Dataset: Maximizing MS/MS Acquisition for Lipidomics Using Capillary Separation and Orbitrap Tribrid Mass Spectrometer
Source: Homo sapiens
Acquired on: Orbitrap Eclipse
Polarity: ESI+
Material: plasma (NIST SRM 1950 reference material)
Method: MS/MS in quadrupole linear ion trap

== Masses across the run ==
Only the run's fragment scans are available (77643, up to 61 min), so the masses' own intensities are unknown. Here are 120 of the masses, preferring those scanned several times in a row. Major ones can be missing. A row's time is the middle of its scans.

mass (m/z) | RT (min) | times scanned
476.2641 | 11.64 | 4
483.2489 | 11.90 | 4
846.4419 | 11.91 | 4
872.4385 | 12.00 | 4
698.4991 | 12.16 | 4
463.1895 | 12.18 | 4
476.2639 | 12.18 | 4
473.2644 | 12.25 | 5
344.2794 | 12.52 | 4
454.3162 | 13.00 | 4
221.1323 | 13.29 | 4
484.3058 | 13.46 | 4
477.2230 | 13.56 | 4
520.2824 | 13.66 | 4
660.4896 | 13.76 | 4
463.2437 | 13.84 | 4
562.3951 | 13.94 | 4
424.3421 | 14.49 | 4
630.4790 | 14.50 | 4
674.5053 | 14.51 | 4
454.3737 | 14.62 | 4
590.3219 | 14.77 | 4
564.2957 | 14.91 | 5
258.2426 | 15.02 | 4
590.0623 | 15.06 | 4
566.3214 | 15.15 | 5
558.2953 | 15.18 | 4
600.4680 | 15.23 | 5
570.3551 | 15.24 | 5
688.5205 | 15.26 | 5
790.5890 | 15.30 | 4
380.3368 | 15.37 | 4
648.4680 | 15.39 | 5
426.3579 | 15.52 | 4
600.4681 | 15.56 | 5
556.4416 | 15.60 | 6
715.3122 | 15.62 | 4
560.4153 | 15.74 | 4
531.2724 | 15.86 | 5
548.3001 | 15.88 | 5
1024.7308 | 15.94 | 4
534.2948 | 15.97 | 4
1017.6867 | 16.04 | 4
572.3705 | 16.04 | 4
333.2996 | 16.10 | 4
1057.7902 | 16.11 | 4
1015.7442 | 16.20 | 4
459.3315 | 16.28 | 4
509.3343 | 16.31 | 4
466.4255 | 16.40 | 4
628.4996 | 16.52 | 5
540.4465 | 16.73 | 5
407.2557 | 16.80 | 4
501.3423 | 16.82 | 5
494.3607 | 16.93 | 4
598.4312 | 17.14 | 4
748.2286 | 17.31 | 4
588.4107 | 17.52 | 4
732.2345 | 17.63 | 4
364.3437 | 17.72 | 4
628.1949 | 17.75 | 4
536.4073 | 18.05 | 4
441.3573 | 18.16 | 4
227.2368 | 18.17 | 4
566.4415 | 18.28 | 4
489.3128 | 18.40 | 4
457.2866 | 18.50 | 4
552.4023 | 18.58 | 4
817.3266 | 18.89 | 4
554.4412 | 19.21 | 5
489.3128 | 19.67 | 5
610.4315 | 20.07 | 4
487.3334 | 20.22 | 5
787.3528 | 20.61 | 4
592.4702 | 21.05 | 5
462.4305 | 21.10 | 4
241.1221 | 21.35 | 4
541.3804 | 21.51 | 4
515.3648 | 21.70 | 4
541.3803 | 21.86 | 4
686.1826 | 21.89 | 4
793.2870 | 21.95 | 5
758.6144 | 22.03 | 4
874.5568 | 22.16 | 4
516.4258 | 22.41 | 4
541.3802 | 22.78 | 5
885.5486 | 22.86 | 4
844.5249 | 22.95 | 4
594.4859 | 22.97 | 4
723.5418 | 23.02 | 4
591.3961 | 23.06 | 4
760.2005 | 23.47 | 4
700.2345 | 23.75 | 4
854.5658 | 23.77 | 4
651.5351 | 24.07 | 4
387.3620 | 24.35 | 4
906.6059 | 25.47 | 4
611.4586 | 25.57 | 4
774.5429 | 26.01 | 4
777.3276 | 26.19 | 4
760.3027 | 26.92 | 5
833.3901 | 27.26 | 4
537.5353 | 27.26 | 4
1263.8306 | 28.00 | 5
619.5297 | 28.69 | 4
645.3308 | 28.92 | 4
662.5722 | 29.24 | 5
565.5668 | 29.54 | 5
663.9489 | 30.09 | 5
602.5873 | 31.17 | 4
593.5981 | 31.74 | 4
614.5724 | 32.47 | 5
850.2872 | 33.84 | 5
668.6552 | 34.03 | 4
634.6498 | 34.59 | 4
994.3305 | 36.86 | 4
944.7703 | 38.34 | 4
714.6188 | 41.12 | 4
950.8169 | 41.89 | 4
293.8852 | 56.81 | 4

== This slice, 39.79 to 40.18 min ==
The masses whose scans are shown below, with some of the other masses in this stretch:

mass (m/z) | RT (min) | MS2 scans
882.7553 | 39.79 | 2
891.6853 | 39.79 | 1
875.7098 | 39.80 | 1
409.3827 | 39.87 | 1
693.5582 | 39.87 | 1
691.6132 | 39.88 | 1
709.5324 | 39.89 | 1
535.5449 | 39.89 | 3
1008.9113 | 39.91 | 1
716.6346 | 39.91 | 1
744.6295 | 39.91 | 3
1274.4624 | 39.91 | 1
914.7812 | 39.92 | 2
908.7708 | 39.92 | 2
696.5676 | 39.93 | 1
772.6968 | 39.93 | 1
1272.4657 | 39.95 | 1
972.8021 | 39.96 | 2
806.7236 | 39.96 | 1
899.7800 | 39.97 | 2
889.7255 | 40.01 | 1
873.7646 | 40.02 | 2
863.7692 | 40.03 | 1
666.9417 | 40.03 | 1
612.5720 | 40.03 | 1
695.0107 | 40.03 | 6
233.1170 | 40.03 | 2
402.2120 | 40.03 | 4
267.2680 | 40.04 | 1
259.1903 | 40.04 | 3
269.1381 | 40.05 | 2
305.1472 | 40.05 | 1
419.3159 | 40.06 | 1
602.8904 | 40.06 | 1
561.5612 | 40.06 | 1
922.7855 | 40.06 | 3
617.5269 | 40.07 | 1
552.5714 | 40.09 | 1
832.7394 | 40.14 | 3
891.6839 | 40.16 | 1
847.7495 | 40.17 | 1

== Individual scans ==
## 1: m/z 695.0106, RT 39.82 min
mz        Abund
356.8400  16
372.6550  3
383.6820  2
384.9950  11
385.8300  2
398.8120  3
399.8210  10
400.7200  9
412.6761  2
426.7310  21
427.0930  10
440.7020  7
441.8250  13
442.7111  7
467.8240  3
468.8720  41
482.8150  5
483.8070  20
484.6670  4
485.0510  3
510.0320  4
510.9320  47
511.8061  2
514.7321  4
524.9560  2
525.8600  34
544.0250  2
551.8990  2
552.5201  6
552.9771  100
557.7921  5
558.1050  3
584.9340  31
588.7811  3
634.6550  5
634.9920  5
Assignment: Likely inorganic or metal-containing ion. (p = 0.65)

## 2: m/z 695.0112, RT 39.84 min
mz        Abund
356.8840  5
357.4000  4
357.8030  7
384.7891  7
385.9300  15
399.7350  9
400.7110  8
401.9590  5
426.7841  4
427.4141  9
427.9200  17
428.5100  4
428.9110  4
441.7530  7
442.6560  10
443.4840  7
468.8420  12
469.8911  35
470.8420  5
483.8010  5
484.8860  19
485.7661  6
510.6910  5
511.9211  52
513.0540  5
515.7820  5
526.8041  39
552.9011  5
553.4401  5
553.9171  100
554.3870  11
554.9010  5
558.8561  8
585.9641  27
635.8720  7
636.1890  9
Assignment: Likely inorganic or metal-containing ion. (p = 0.65)

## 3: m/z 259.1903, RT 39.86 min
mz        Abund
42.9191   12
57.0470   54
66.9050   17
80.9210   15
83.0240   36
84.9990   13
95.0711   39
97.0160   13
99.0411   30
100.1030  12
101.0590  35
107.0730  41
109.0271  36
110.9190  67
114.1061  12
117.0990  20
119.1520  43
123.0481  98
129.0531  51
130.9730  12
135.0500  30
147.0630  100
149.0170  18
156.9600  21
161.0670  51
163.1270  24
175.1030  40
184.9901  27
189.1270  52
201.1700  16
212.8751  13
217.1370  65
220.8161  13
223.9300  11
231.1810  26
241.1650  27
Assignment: Best ion formula, uncertain: C14H27O4+. Some main peaks are unassigned, so the spectrum may be mixed.

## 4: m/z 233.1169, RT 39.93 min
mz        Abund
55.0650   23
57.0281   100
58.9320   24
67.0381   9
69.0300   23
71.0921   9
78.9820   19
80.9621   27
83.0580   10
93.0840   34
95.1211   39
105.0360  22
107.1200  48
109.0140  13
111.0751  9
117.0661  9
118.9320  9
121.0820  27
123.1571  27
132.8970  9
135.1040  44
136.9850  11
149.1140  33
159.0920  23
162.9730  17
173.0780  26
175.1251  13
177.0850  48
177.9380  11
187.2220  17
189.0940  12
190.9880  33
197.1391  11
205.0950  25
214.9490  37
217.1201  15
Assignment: Mass differences fit HCl to 197.1391.

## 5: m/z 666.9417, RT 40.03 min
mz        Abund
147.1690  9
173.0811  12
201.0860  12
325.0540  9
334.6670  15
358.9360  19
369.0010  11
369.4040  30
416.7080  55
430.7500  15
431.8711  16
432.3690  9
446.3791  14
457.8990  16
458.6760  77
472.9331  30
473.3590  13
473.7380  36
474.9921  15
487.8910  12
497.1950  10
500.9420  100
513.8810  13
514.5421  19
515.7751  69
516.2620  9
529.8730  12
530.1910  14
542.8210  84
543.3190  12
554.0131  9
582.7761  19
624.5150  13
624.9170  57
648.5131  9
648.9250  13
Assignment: Likely inorganic or metal-containing ion. (p = 0.65)

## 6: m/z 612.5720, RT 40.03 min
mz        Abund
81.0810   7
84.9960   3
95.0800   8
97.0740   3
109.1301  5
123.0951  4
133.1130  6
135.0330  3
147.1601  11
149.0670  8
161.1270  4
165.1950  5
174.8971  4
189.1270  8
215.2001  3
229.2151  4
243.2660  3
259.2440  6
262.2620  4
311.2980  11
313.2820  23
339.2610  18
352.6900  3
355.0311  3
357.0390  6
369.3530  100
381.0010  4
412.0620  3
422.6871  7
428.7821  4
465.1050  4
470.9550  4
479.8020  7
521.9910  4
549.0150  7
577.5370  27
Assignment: cholesteryl ester; CE 14:1; C41H70O2; [M+NH4]+.
Peak assignments:
- 189.1270 C13H17O+

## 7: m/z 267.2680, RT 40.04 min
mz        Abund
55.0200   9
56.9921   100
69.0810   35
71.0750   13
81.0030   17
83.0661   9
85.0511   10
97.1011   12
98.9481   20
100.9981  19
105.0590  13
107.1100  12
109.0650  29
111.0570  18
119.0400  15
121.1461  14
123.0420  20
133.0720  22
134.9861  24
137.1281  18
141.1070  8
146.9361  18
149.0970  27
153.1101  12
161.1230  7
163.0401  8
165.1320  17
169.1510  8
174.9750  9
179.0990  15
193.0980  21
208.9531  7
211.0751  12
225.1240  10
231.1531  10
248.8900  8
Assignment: No annotation.

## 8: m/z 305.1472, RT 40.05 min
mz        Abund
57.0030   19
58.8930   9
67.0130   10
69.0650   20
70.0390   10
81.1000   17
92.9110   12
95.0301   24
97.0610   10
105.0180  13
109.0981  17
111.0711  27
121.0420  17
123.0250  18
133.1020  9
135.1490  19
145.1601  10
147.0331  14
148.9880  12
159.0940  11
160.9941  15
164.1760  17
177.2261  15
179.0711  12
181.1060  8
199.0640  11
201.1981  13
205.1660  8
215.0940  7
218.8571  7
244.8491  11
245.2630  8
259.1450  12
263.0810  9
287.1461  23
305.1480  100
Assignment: Best ion formula, uncertain: C14H22N2NaO4+. Another ion of the same compound would help confirm this. Some main peaks are unassigned, so the spectrum may be mixed.

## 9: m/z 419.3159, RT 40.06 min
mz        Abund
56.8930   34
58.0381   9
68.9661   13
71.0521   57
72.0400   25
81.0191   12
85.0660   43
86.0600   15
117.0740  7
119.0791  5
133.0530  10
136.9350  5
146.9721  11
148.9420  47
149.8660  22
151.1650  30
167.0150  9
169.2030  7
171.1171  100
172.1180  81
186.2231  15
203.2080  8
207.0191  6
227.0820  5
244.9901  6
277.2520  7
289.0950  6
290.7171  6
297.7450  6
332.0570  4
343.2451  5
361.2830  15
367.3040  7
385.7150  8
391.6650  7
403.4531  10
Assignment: Best ion formula, uncertain: C26H43O4+. Some main peaks are unassigned, so the spectrum may be mixed.

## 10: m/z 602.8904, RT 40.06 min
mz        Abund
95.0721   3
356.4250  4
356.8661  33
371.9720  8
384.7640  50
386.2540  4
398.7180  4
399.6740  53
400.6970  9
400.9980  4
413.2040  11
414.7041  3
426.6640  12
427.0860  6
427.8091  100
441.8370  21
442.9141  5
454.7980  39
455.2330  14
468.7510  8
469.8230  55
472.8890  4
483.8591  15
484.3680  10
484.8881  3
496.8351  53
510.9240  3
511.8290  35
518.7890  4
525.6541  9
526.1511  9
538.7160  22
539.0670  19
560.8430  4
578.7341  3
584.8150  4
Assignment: Likely inorganic or metal-containing ion. (p = 0.65)

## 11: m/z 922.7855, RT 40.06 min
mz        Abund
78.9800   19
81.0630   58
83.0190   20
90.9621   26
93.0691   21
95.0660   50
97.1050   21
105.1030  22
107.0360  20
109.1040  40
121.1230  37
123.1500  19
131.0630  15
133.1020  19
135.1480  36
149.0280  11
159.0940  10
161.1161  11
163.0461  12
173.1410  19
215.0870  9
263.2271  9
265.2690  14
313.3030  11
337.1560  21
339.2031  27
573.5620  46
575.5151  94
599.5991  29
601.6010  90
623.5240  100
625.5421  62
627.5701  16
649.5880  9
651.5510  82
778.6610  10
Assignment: Composition C59H104NO6+; not identified further.

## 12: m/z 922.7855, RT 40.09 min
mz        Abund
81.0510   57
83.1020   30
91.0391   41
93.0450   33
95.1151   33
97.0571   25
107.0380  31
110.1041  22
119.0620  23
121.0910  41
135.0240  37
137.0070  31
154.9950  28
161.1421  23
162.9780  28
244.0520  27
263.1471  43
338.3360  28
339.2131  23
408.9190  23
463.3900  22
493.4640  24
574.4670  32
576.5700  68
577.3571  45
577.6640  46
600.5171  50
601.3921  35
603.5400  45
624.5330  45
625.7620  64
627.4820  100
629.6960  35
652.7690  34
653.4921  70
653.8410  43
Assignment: Composition C59H104NO6+; not identified further.

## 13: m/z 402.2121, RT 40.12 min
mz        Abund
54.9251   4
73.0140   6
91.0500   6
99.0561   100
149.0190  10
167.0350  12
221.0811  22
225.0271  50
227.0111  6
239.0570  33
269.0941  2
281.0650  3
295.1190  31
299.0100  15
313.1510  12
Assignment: Likely siloxane background ion. This scan alone may not settle the call. (p = 0.93)

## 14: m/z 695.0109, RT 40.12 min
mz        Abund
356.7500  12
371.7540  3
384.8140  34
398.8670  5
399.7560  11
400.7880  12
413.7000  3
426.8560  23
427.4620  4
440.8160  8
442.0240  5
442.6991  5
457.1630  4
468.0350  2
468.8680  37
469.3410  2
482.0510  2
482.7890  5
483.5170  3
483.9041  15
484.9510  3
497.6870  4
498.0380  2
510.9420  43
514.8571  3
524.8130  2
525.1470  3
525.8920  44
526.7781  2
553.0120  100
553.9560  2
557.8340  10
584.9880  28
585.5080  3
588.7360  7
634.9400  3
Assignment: Likely inorganic or metal-containing ion. (p = 0.65)

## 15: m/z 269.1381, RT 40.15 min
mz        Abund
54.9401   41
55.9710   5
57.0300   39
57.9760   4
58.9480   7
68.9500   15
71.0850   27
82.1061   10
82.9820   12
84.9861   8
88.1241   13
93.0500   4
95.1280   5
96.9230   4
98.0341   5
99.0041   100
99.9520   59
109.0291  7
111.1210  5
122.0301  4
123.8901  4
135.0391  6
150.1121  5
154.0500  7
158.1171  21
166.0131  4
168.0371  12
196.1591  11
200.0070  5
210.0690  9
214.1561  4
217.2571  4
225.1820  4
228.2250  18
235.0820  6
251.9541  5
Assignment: No confident match or formula.

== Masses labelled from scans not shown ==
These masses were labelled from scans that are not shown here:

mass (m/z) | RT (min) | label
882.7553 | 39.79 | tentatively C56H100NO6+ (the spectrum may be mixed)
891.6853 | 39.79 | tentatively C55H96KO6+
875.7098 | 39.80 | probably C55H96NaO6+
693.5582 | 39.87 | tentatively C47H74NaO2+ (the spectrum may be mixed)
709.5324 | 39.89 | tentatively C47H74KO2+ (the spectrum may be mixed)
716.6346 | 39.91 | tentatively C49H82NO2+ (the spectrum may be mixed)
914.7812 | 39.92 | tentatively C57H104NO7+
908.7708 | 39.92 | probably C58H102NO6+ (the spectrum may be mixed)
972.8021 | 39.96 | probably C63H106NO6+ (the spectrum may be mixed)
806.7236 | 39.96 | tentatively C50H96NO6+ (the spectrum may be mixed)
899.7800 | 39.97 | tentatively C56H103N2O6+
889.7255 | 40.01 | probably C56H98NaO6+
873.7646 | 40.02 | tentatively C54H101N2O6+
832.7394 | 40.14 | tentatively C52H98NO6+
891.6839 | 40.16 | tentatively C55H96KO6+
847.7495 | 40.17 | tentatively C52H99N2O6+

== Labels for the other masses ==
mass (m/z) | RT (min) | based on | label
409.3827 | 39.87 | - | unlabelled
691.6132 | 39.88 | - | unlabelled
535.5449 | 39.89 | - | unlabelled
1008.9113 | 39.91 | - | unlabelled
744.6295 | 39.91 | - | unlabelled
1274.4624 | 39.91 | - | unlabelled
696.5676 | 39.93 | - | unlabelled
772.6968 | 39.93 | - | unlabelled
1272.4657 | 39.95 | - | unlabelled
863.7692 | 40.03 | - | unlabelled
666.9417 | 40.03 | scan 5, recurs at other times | probably an inorganic or metal-containing ion (perhaps background, or a peak's tail)
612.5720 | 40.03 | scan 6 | CE 14:1, C41H70O2 [M+NH4]+
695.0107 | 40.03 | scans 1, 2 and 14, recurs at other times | probably an inorganic or metal-containing ion (perhaps background, or a peak's tail)
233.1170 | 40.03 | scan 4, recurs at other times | unlabelled (perhaps background, or a peak's tail)
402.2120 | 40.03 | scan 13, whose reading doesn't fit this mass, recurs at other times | unlabelled (perhaps background, or a peak's tail)
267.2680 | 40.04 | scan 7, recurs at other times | unlabelled (perhaps background, or a peak's tail)
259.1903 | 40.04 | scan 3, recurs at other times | tentatively C14H27O4+ (the spectrum may be mixed) (perhaps background, or a peak's tail)
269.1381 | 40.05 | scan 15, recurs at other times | unlabelled (perhaps background, or a peak's tail)
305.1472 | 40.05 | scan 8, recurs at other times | tentatively C14H22N2NaO4+ (the spectrum may be mixed) (perhaps background, or a peak's tail)
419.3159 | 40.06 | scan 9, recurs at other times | tentatively C26H43O4+ (the spectrum may be mixed) (perhaps background, or a peak's tail)
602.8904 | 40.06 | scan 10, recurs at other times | probably an inorganic or metal-containing ion (perhaps background, or a peak's tail)
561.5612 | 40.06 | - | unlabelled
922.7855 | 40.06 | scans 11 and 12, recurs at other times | probably C59H104NO6+ (perhaps background, or a peak's tail)
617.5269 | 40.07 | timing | probably [M+Na]+ of the molecule that gives 612.5720 (CE 14:1)
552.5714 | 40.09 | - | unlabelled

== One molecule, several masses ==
- At 40.03 min, 2 masses probably come from one molecule, CE 14:1 (C41H70O2): 612.5720 [M+NH4]+ and 617.5269 [M+Na]+.